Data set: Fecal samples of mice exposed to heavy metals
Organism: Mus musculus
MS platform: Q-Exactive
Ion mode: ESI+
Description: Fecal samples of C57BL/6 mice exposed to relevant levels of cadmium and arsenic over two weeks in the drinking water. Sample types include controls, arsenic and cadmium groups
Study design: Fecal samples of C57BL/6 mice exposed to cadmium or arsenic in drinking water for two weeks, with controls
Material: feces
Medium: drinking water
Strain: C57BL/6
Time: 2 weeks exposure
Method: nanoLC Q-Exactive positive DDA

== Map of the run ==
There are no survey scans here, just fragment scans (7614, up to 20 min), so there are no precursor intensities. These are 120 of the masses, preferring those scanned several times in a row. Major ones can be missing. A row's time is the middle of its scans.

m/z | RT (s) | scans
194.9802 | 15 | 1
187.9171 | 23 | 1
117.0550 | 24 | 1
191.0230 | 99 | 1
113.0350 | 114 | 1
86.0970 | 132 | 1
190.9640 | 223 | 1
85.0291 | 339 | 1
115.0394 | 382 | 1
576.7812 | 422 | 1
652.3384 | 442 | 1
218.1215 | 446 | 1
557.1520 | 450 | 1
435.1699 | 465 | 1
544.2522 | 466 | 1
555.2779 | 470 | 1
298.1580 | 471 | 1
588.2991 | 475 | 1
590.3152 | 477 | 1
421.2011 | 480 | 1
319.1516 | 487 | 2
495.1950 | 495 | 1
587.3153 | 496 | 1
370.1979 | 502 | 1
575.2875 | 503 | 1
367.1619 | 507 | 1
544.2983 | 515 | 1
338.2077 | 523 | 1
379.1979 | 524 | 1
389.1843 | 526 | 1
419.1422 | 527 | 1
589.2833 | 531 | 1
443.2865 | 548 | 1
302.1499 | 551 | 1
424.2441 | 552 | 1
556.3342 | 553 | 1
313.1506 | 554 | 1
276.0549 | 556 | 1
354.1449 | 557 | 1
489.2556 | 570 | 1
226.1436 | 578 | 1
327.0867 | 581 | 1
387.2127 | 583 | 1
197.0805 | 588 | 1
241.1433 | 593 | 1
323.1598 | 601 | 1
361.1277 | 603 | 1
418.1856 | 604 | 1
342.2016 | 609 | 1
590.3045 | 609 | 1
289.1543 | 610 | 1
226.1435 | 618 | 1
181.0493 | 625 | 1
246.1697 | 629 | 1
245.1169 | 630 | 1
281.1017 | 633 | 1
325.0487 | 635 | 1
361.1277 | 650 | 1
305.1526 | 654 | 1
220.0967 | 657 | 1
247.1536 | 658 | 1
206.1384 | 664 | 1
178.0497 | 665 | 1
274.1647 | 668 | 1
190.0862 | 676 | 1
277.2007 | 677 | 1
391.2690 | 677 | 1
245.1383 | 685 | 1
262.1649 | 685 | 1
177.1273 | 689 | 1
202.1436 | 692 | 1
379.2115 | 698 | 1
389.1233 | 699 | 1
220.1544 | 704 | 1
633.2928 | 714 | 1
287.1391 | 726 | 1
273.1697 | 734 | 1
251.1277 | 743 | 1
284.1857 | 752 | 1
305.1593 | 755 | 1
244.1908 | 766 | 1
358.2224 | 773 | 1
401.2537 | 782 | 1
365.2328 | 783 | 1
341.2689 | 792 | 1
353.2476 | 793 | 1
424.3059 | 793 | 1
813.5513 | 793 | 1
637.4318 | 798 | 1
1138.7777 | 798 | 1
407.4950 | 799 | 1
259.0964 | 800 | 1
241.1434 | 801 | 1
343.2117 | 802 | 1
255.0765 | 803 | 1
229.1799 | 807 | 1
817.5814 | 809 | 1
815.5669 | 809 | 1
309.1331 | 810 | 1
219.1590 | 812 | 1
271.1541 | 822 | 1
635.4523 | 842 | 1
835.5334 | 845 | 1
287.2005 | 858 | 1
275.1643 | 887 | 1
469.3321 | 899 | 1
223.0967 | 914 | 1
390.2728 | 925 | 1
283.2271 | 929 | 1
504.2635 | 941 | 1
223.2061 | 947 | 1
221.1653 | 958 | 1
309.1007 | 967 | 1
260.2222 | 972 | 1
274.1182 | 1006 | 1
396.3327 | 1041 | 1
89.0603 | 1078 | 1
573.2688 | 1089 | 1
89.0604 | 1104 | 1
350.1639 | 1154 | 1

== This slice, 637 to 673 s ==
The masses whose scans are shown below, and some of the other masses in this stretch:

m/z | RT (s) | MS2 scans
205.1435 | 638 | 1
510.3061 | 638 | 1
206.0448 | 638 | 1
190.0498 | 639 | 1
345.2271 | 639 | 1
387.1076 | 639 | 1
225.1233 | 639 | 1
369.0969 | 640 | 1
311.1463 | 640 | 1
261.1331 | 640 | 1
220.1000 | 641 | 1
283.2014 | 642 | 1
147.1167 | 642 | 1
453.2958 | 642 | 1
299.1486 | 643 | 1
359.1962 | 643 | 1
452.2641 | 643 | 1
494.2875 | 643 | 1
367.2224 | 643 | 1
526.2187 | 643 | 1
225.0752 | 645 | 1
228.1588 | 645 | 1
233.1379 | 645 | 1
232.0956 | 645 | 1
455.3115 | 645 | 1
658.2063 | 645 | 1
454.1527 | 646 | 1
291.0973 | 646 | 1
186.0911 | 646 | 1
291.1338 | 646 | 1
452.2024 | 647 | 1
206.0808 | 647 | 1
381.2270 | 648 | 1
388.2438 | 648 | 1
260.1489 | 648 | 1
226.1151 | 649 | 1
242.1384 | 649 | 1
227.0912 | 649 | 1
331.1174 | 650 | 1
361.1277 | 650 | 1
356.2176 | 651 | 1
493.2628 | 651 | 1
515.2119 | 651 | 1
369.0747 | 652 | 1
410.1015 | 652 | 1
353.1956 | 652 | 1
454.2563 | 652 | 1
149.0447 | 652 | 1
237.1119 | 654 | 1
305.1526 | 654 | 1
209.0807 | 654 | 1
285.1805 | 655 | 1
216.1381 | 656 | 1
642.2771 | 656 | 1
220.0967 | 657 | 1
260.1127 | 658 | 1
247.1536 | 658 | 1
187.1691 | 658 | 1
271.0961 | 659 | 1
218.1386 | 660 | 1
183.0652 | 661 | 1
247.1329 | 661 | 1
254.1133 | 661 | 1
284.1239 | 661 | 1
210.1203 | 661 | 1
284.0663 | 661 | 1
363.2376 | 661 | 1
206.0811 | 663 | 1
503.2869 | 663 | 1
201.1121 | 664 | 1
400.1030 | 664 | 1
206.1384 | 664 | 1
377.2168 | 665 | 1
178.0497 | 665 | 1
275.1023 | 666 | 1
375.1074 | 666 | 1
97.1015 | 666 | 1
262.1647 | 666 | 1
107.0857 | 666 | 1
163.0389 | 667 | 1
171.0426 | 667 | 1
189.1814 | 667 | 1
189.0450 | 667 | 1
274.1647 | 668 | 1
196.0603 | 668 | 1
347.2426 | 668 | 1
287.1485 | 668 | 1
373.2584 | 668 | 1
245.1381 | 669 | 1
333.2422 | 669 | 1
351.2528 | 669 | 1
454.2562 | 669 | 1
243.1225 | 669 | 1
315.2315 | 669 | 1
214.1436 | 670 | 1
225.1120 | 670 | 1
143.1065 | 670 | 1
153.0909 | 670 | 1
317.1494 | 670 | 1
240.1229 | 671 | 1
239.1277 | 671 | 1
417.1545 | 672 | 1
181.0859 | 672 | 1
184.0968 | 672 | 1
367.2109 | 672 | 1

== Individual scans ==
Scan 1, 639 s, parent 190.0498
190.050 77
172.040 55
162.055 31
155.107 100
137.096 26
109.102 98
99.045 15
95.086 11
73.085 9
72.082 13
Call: C10H8NO3+; most likely C10H7NO3 as [M+H]+. No structure assigned. Much of the strong signal is not assigned to this ion.

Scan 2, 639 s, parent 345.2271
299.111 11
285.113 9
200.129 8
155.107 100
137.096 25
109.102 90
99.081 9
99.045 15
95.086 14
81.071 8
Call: Ion formula probably C18H33O6+.
Fragment ions: 155.107 C9H15O2+; 137.096 C9H13O+; 109.102 C8H13+; 99.081 C6H11O+; 99.045 C5H7O2+; 95.086 C7H11+; 81.071 C6H9+

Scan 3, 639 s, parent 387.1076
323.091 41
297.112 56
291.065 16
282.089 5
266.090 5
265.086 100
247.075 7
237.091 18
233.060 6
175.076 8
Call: C20H19O8+; most likely C20H18O8 as [M+H]+. No structure assigned.
Fragment ions: 323.091 C19H15O5+ loss of CH2O2 + H2O; 297.112 C18H17O4+ loss of C2H2O4; 291.065 C18H11O4+; 265.086 C17H13O3+; 247.075 C17H11O2+; 237.091 C16H13O2+; 233.060 C16H9O2+; 175.076 C11H11O2+
Ranked candidates for C20H18O8 [M+H]+: COc1cc(C=C2C(=O)OC(c3ccc(O)c(OC)c3)C2C(=O)O)ccc1O 0.08; COc1cc(C=C(C(=O)O)C(=Cc2ccc(O)c(OC)c2)C(=O)O)ccc1O 0.06; DCA-CC, COc1cc(C2Oc3c(OC)cc(C=CC(=O)O)cc3C2C(=O)O)ccc1O 0.05; COc1cc(C=C(C(=O)O)c2c(C=CC(=O)O)ccc(OC)c2O)ccc1O 0.03; not listed 0.78

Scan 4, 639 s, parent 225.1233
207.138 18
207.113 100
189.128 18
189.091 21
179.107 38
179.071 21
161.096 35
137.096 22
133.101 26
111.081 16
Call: Ion formula probably C11H17N2O3+.
Fragment ions: 207.113 C11H15N2O2+ loss of H2O; 179.071 C10H11O3+ loss of CH6N2; 137.096 C9H13O+ loss of C2H4N2O2; 133.101 C10H13+ loss of CH4N2O3; 111.081 C7H11O+

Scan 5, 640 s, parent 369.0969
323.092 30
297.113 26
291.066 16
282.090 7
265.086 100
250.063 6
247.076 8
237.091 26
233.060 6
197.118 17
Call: Comes out with scan 3, and together they fit one molecule, C20H18O8, as [M+H]+ there and [M+H-H2O]+ here. So this ion is probably C20H17O7+.
Fragment ions: 323.092 C19H15O5+ loss of CH2O2; 297.113 C18H17O4+ loss of C2O3; 291.066 C18H11O4+ loss of C2H6O3; 265.086 C17H13O3+; 247.076 C17H11O2+; 237.091 C16H13O2+; 233.060 C16H9O2+
Ranked candidates for C20H18O8 [M+H-H2O]+: DCA-CC, COc1cc(C2Oc3c(OC)cc(C=CC(=O)O)cc3C2C(=O)O)ccc1O 0.09; COc1cc(C=C2C(=O)OC(c3ccc(O)c(OC)c3)C2C(=O)O)ccc1O 0.07; Dehydrodiferulic dilactone, COc1cc(C2OC(=O)C3C(c4ccc(O)c(OC)c4)OC(=O)C23)ccc1O 0.07; COc1cc(C=C(C(=O)O)C(=Cc2ccc(O)c(OC)c2)C(=O)O)ccc1O 0.03; not listed 0.74

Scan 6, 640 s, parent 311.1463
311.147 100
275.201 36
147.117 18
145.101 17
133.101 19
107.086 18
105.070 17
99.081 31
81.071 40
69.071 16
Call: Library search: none. Formula: undetermined. Low-mass fragments fit 147.117 C11H15+, 145.101 C11H13+, 133.101 C10H13+, 107.086 C8H11+, 105.070 C8H9+, 99.081 C6H11O+, 81.071 C6H9+, 69.071 C5H9+.

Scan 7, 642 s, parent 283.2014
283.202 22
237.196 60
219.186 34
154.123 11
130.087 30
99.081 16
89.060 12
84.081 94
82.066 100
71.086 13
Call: Ion formula C15H27N2O3+; adduct and structure open. Class: Carboxylic acids and derivatives. This scan alone may not settle the call.
Fragment ions: 283.202 C15H27N2O3+ precursor; 237.196 C14H25N2O+ loss of CH2O2; 219.186 C14H23N2+ loss of CH2O2 + H2O; 154.123 C9H16NO+; 130.087 C6H12NO2+; 99.081 C6H11O+; 84.081 C5H10N+; 82.066 C5H8N+; 71.086 C5H11+

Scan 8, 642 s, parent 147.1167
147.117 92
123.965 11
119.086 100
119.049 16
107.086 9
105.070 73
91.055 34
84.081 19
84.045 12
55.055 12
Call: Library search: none. Formula: undetermined. Mass differences fit C2H4 to 119.086, C3H6 to 105.070, C4H8 to 91.055. Low-mass fragments fit 119.086 C9H11+, 107.086 C8H11+, 105.070 C8H9+, 91.055 C7H7+, 55.055 C4H7+.

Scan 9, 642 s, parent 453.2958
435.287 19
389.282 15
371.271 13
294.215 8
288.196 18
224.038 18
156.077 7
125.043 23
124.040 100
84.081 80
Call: Ion formula probably C24H41N2O6+.
Fragment ions: 435.287 C24H39N2O5+ loss of H2O; 389.282 C23H37N2O3+ loss of CH2O2 + H2O; 371.271 C23H35N2O2+; 288.196 C18H26NO2+; 124.040 C6H6NO2+; 84.081 C5H10N+
Ranked candidates for C24H40N2O6 [M+H]+: C=CCNC(=O)OC1CCC2(C)C(CC(=O)N3CCCC3CO)C(O)CCC2C1(C)CO 0.10; CC1CCC2C(C)C(CCCN3CCN(CC(=O)O)CC3)OC3OC4(C)CCC1C32OO4 0.04; not listed 0.86

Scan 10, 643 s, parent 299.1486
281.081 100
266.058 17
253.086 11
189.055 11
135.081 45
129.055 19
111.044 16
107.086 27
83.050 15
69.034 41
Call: Ion formula probably C15H23O6+. This ion alone may not settle the call.
Fragment ions: 135.081 C9H11O+; 129.055 C6H9O3+; 111.044 C6H7O2+; 107.086 C8H11+; 83.050 C5H7O+; 69.034 C4H5O+

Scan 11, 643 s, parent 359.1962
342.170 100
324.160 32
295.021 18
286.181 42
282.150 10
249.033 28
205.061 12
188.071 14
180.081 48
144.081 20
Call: Ion formula probably C20H27N2O4+.
Fragment ions: 342.170 C20H24NO4+ loss of NH3; 324.160 C20H22NO3+ loss of H2O + NH3; 286.181 C18H24NO2+ loss of C2H3NO2; 282.150 C18H20NO2+ loss of C2H7NO2; 205.061 C10H9N2O3+; 188.071 C11H10NO2+; 180.081 C13H10N+; 144.081 C10H10N+

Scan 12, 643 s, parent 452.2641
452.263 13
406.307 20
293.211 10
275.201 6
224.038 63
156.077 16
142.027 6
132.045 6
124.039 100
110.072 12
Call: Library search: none. Formula: undetermined. Low-mass fragments fit 156.077 C6H10N3O2+, 110.072 C5H8N3+.

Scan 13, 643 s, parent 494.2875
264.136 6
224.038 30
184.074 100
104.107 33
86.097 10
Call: Ion formula C23H45NO8P+; adduct and structure open. Class: Glycerophospholipids.
Fragment ions: 264.136 C11H23NO4P+; 184.074 C5H15NO4P+; 104.107 C5H14NO+; 86.097 C5H12N+

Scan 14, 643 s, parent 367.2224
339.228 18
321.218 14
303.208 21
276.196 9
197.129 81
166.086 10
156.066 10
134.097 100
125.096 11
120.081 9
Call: Ion formula probably C19H31N2O5+.
Fragment ions: 339.228 C18H31N2O4+ loss of CO; 321.218 C18H29N2O3+ loss of CH2O2; 303.208 C18H27N2O2+ loss of CH2O2 + H2O; 276.196 C17H26NO2+ loss of C2H5NO3; 197.129 C10H17N2O2+; 166.086 C9H12NO2+; 156.066 C7H10NO3+; 134.097 C9H12N+; 125.096 C8H13O+; 120.081 C8H10N+

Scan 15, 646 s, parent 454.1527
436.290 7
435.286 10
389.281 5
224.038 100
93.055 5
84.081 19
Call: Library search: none. Candidate ion formulas, none certain: C21H28NO8S+, score 0.25. Low-mass fragments fit 84.081 C5H10N+.

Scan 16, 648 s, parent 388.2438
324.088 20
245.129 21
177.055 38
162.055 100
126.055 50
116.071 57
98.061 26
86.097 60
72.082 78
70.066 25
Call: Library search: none. Formula: undetermined. Low-mass fragments fit 116.071 C5H10NO2+, 98.061 C5H8NO+, 86.097 C5H12N+, 72.082 C4H10N+, 70.066 C4H8N+.

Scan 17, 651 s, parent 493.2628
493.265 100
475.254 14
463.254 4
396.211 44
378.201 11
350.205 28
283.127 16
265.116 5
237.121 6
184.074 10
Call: C22H38N4NaO7+; most likely C22H38N4O7 as [M+Na]+. No structure assigned.
Fragment ions: 493.265 C22H38N4NaO7+ precursor; 475.254 C22H36N4NaO6+ loss of H2O; 463.254 C21H36N4NaO6+ loss of CH2O; 396.211 C17H31N3NaO6+ loss of C5H7NO; 378.201 C17H29N3NaO5+; 350.205 C16H29N3NaO4+

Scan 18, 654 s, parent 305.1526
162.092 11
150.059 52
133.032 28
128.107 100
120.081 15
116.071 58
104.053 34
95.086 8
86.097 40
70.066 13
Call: C13H25N2O4S+; most likely C13H24N2O4S as [M+H]+. No structure assigned. Class: Carboxylic acids and derivatives.
Fragment ions: 162.092 C10H12NO+; 150.059 C5H12NO2S+; 133.032 C5H9O2S+; 128.107 C7H14NO+; 120.081 C8H10N+; 116.071 C5H10NO2+; 104.053 C4H10NS+; 95.086 C7H11+; 86.097 C5H12N+; 70.066 C4H8N+

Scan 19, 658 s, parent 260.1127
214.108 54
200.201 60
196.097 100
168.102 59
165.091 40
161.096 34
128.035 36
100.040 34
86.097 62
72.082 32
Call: C11H18NO6+; most likely C11H17NO6 as [M+H]+. No structure assigned. Class: Carboxylic acids and derivatives.
Fragment ions: 214.108 C10H16NO4+ loss of CH2O2; 196.097 C10H14NO3+ loss of CH2O2 + H2O; 168.102 C9H14NO2+ loss of C2H4O4; 165.091 C10H13O2+ loss of CH5NO4; 128.035 C5H6NO3+; 100.040 C4H6NO2+; 86.097 C5H12N+; 72.082 C4H10N+
Ranked candidates for C11H17NO6 [M+H]+: CCC(C)C(NC(=O)C(=O)CCC(=O)O)C(=O)O (in silico) 0.13; 2-[(4-carboxy-4-oxobutanoyl)amino]-3-methylpentanoic acid, CCC(C)C(NC(=O)CCC(=O)C(=O)O)C(=O)O (in silico) 0.03; not listed 0.84

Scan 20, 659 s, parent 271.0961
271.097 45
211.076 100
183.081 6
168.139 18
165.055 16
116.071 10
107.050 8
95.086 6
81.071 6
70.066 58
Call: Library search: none. Candidate ion formulas, none certain: C11H16ClN4O2+, score 0.11. Mass differences fit C2H4O2 to 211.076. Low-mass fragments fit 116.071 C5H10NO2+, 95.086 C7H11+, 81.071 C6H9+, 70.066 C4H8N+.

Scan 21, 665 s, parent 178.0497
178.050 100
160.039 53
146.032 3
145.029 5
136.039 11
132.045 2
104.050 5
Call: C9H8NO3+; most likely C9H7NO3 as [M+H]+. No structure assigned.
Fragment ions: 178.050 C9H8NO3+ precursor; 160.039 C9H6NO2+ loss of H2O; 136.039 C7H6NO2+ loss of C2H2O; 132.045 C8H6NO+ loss of CH2O2; 104.050 C7H6N+ loss of C2H2O3

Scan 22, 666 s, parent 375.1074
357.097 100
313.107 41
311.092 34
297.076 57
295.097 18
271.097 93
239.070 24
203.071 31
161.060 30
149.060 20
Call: C19H19O8+; most likely C19H18O8 as [M+H]+. No structure assigned.
Fragment ions: 357.097 C19H17O7+ loss of H2O; 313.107 C18H17O5+ loss of CH2O3; 311.092 C18H15O5+ loss of CH2O2 + H2O; 297.076 C17H13O5+ loss of C2H6O3; 295.097 C18H15O4+ loss of CH4O4; 271.097 C16H15O4+; 239.070 C15H11O3+; 203.071 C12H11O3+; 161.060 C10H9O2+; 149.060 C9H9O2+

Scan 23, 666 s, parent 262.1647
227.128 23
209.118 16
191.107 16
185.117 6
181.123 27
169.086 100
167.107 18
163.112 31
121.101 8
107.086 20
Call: C12H24NO5+; most likely C12H20O5 as [M+NH4]+. No structure assigned.
Fragment ions: 227.128 C12H19O4+ loss of H2O + NH3; 209.118 C12H17O3+ loss of 2 H2O + NH3; 191.107 C12H15O2+; 185.117 C10H17O3+ loss of C2H7NO2; 181.123 C11H17O2+; 169.086 C9H13O3+; 167.107 C10H15O2+; 163.112 C11H15O+; 121.101 C9H13+; 107.086 C8H11+

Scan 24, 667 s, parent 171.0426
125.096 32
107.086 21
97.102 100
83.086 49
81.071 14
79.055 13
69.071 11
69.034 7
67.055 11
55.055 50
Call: Ion formula probably C9H8NaO2+. This ion alone may not settle the call. Much of the strong signal is not assigned to this ion.

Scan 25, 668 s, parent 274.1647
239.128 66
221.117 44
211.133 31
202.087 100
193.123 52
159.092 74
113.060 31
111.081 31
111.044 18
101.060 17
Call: Ion formula probably C13H24NO5+.
Fragment ions: 239.128 C13H19O4+ loss of H2O + NH3; 221.117 C13H17O3+ loss of 2 H2O + NH3; 211.133 C12H19O3+ loss of CH5NO2; 193.123 C12H17O2+; 113.060 C6H9O2+; 111.081 C7H11O+; 111.044 C6H7O2+; 101.060 C5H9O2+

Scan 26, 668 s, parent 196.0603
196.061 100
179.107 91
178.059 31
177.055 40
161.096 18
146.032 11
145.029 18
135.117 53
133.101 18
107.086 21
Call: Ion formula probably C9H10NO4+. This ion alone may not settle the call. Much of the strong signal is not assigned to this ion.

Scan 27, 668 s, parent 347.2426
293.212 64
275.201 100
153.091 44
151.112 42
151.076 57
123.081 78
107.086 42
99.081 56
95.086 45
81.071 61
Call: C18H35O6+; most likely C18H34O6 as [M+H]+. No structure assigned.
Fragment ions: 293.212 C18H29O3+ loss of 3 H2O; 275.201 C18H27O2+; 153.091 C9H13O2+; 151.112 C10H15O+; 151.076 C9H11O2+; 123.081 C8H11O+; 107.086 C8H11+; 99.081 C6H11O+; 95.086 C7H11+; 81.071 C6H9+

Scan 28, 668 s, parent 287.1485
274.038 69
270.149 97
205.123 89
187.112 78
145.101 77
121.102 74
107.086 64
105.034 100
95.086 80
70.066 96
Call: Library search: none. Formula: undetermined. Mass differences fit C6H12O6 to 107.086. Low-mass fragments fit 145.101 C11H13+, 121.102 C9H13+, 107.086 C8H11+, 95.086 C7H11+, 70.066 C4H8N+.

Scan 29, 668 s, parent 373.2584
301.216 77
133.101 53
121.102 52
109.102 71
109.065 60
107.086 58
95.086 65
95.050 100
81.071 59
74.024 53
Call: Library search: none. Formula: undetermined. Low-mass fragments fit 133.101 C10H13+, 121.102 C9H13+, 109.102 C8H13+, 107.086 C8H11+, 95.086 C7H11+, 95.050 C6H7O+, 81.071 C6H9+, 74.024 C2H4NO2+.

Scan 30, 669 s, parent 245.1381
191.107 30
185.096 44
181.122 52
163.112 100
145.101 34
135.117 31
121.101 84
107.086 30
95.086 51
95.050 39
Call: Elutes with scan 23, and the two masses fit one molecule, C12H20O5, as [M+NH4]+ there and [M+H]+ here. The ion is then C12H21O5+.
Fragment ions: 191.107 C12H15O2+ loss of 3 H2O; 181.122 C11H17O2+ loss of CH2O2 + H2O; 163.112 C11H15O+; 145.101 C11H13+; 135.117 C10H15+; 121.101 C9H13+; 107.086 C8H11+; 95.086 C7H11+; 95.050 C6H7O+

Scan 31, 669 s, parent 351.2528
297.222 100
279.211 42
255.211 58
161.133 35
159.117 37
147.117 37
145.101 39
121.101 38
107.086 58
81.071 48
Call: C21H35O4+; most likely C21H34O4 as [M+H]+. No structure assigned.
Fragment ions: 297.222 C21H29O+ loss of 3 H2O; 279.211 C21H27+; 255.211 C19H27+; 161.133 C12H17+; 159.117 C12H15+; 147.117 C11H15+; 145.101 C11H13+; 121.101 C9H13+; 107.086 C8H11+; 81.071 C6H9+

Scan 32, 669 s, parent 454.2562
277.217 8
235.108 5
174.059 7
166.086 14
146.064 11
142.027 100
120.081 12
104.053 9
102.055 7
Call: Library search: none. Formula: undetermined. Low-mass fragments fit 120.081 C8H10N+, 102.055 C4H8NO2+.

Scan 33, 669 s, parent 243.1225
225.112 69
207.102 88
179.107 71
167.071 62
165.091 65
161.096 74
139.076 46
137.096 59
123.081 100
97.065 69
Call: Level 4: C12H18O5 | [M+H]+.
Fragment ions: 225.112 C12H17O4+ loss of H2O; 207.102 C12H15O3+ loss of 2 H2O; 179.107 C11H15O2+ loss of CH2O2 + H2O; 167.071 C9H11O3+ loss of C3H8O2; 165.091 C10H13O2+ loss of C2H6O3; 161.096 C11H13O+; 139.076 C8H11O2+; 137.096 C9H13O+; 123.081 C8H11O+; 97.065 C6H9O+

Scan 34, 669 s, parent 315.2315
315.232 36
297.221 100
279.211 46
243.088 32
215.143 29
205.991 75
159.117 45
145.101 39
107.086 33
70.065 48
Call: Appears at about the same time as scan 31, and together they fit one molecule, C21H34O4, as [M+H]+ there and [M+H-2H2O]+ here. Going by this scan only: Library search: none. Formula: undetermined. Mass differences fit H2O to 297.221, 2 H2O to 279.211. Low-mass fragments fit 159.117 C12H15+, 145.101 C11H13+, 107.086 C8H11+, 70.065 C4H8N+.

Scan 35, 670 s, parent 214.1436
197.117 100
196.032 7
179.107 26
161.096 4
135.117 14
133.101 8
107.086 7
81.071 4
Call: [M+NH4]+ of C11H16O3, probably Loliolide, CC1(C)CC(O)CC2(C)OC(=O)C=C12.
Fragment ions: 197.117 C11H17O3+ loss of NH3; 179.107 C11H15O2+ loss of H2O + NH3; 161.096 C11H13O+ loss of 2 H2O + NH3; 135.117 C10H15+ loss of CH5NO3; 133.101 C10H13+; 107.086 C8H11+; 81.071 C6H9+
Ranked candidates for C11H16O3 [M+NH4]+: Loliolide, CC1(C)CC(O)CC2(C)OC(=O)C=C12 0.75; 8-hydroxy-5,5-dimethyl-4-oxatricyclo[5.2.1.02,6]decan-3-one, CC1(C)OC(=O)C2C3CC(O)C(C3)C21 0.07; not listed 0.18

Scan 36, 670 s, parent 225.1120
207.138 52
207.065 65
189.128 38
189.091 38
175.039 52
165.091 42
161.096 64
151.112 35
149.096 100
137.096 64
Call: Ion formula C12H17O4+; adduct and structure open.
Fragment ions: 189.091 C12H13O2+ loss of 2 H2O; 165.091 C10H13O2+ loss of C2H4O2; 161.096 C11H13O+ loss of CH2O2 + H2O; 151.112 C10H15O+ loss of C2H2O3; 149.096 C10H13O+ loss of C2H4O3; 137.096 C9H13O+ loss of C3H4O3

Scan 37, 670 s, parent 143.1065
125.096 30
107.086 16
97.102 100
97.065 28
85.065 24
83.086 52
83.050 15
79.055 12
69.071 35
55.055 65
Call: C8H15O2+; most likely C8H14O2 as [M+H]+. No structure assigned.
Fragment ions: 125.096 C8H13O+ loss of H2O; 107.086 C8H11+ loss of 2 H2O; 97.102 C7H13+ loss of CH2O2; 97.065 C6H9O+ loss of C2H6O; 85.065 C5H9O+ loss of C3H6O; 83.086 C6H11+ loss of C2H4O2; 83.050 C5H7O+ loss of C3H8O; 79.055 C6H7+; 69.071 C5H9+ loss of C3H6O2; 55.055 C4H7+ loss of C4H8O2

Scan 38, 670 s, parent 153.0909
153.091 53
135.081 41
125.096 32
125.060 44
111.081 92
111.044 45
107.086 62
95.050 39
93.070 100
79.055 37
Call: Ion formula C9H13O2+; adduct and structure open.
Fragment ions: 153.091 C9H13O2+ precursor; 135.081 C9H11O+ loss of H2O; 125.096 C8H13O+ loss of CO; 125.060 C7H9O2+ loss of C2H4; 111.081 C7H11O+ loss of C2H2O; 111.044 C6H7O2+ loss of C3H6; 107.086 C8H11+ loss of CH2O2; 95.050 C6H7O+ loss of C3H6O; 93.070 C7H9+ loss of C2H4O2; 79.055 C6H7+ loss of C3H6O2

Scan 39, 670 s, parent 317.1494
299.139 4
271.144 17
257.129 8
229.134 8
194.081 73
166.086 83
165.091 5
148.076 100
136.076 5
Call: Ion formula C17H21N2O4+; adduct and structure open.
Fragment ions: 299.139 C17H19N2O3+ loss of H2O; 271.144 C16H19N2O2+ loss of CH2O2; 257.129 C15H17N2O2+ loss of C2H4O2; 229.134 C14H17N2O+ loss of C3H4O3; 194.081 C10H12NO3+; 166.086 C9H12NO2+; 165.091 C10H13O2+; 148.076 C9H10NO+; 136.076 C8H10NO+

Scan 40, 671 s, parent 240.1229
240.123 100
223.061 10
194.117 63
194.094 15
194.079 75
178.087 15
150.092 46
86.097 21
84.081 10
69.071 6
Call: C12H18NO4+; most likely C12H17NO4 as [M+H]+. No structure assigned.
Fragment ions: 240.123 C12H18NO4+ precursor; 194.117 C11H16NO2+ loss of CH2O2; 194.094 C11H14O3+•; 178.087 C10H12NO2+ loss of C2H6O2; 150.092 C9H12NO+ loss of C3H6O3; 86.097 C5H12N+; 84.081 C5H10N+; 69.071 C5H9+

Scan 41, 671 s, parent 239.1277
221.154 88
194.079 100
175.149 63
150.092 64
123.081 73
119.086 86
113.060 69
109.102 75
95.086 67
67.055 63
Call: Ion formula C13H19O4+; adduct and structure open.
Fragment ions: 123.081 C8H11O+; 119.086 C9H11+; 113.060 C6H9O2+; 109.102 C8H13+; 95.086 C7H11+; 67.055 C5H7+

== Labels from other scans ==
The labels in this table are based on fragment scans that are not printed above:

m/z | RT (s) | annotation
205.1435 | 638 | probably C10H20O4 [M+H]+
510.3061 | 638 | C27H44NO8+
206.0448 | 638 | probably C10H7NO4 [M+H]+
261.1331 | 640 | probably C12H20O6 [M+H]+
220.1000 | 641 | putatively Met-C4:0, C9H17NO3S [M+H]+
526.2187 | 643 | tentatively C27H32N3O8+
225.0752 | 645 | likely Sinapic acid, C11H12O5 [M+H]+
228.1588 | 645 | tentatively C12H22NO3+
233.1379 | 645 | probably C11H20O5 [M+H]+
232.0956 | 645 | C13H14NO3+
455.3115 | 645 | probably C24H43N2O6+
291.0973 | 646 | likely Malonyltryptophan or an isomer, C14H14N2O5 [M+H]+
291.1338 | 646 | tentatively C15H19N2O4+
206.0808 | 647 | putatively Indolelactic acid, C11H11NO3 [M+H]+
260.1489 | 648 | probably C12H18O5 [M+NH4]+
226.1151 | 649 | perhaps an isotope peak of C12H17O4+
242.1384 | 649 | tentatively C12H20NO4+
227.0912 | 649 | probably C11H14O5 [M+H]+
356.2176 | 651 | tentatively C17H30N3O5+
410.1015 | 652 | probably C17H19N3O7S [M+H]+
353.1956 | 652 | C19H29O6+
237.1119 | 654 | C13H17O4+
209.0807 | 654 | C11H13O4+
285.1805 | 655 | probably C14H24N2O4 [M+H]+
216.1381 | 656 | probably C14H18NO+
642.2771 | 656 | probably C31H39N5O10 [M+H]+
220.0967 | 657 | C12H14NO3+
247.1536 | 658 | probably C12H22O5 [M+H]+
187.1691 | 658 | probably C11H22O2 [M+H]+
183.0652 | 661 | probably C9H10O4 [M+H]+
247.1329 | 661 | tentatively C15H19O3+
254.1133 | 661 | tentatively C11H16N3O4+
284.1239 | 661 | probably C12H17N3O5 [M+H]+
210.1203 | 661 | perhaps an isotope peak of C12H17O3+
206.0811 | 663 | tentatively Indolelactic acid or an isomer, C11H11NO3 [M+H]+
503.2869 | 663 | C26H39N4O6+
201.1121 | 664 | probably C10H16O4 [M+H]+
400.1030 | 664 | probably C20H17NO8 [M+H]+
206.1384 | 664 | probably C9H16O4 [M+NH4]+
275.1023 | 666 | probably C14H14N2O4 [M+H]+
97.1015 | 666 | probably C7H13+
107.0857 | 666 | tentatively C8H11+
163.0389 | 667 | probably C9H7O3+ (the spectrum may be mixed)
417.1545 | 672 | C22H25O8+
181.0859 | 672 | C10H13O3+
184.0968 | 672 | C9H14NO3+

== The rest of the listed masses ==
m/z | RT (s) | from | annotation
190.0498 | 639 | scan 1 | probably C10H7NO3 [M+H]+ (the spectrum may be mixed)
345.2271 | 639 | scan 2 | tentatively C18H33O6+
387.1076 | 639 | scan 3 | probably C20H18O8 [M+H]+
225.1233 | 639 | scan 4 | tentatively C11H17N2O3+
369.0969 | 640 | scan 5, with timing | probably [M+H-H2O]+ of the molecule that gives 387.1076 (C20H18O8)
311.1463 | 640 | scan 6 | unknown
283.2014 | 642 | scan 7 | probably C15H27N2O3+
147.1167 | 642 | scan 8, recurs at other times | unknown (perhaps background, or a peak's tail)
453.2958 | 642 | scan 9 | tentatively C24H41N2O6+
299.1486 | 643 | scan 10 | tentatively C15H23O6+
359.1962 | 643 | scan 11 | tentatively C20H27N2O4+
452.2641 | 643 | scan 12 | unknown
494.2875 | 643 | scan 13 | C23H45NO8P+
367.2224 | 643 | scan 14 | tentatively C19H31N2O5+
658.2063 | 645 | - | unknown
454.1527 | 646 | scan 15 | unknown
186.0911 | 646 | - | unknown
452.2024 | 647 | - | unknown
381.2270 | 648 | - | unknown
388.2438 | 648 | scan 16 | unknown
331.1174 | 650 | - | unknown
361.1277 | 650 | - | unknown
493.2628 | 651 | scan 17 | probably C22H38N4O7 [M+Na]+
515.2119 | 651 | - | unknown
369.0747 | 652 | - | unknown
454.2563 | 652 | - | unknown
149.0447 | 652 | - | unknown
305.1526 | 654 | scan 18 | probably C13H24N2O4S [M+H]+
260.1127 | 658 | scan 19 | probably C11H17NO6 [M+H]+
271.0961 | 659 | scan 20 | unknown
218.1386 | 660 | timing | probably [M+NH4]+ of the molecule that gives 201.1121 (C10H16O4)
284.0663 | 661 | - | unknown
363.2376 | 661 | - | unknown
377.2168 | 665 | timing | probably [2M+H]+ of the molecule that gives 206.1384 (C9H16O4)
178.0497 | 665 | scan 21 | probably C9H7NO3 [M+H]+
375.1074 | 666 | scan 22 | probably C19H18O8 [M+H]+
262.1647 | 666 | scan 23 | probably C12H20O5 [M+NH4]+
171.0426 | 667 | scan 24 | tentatively C9H8NaO2+ (the spectrum may be mixed)
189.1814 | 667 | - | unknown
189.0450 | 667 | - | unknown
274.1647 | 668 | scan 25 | tentatively C13H24NO5+
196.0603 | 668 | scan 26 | tentatively C9H10NO4+ (the spectrum may be mixed)
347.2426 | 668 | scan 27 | probably C18H34O6 [M+H]+
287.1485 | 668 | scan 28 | unknown
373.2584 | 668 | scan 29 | unknown
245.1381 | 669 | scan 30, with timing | probably [M+H]+ of the molecule that gives 262.1647 (C12H20O5)
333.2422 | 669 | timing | probably [M+H-H2O]+ of the molecule that gives 351.2528 (C21H34O4)
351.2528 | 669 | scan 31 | probably C21H34O4 [M+H]+
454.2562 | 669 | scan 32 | unknown
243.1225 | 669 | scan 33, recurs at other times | probably C12H18O5 [M+H]+ (perhaps background, or a peak's tail)
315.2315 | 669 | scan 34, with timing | probably [M+H-2H2O]+ of the molecule that gives 351.2528 (C21H34O4)
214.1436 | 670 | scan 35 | likely Loliolide, C11H16O3 [M+NH4]+
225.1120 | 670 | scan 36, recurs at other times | C12H17O4+ (perhaps background, or a peak's tail)
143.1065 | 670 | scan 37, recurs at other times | probably C8H14O2 [M+H]+ (perhaps background, or a peak's tail)
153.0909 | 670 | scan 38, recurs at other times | C9H13O2+ (perhaps background, or a peak's tail)
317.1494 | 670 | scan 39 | C17H21N2O4+
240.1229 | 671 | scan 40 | probably C12H17NO4 [M+H]+
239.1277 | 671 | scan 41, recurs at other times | C13H19O4+ (perhaps background, or a peak's tail)
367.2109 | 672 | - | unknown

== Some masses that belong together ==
- At 639 s, 2 masses probably come from one molecule, C20H18O8: 387.1076 [M+H]+ and 369.0969 [M+H-H2O]+.
- At 664 s, 2 masses probably come from one molecule, C10H16O4: 201.1121 [M+H]+ and 218.1386 [M+NH4]+.
- At 664 s, 2 masses probably come from one molecule, C9H16O4: 206.1384 [M+NH4]+ and 377.2168 [2M+H]+.
- At 666 s, 2 masses probably come from one molecule, C12H20O5: 262.1647 [M+NH4]+ and 245.1381 [M+H]+.
- At 669 s, 3 masses probably come from one molecule, C21H34O4: 351.2528 [M+H]+, 333.2422 [M+H-H2O]+ and 315.2315 [M+H-2H2O]+.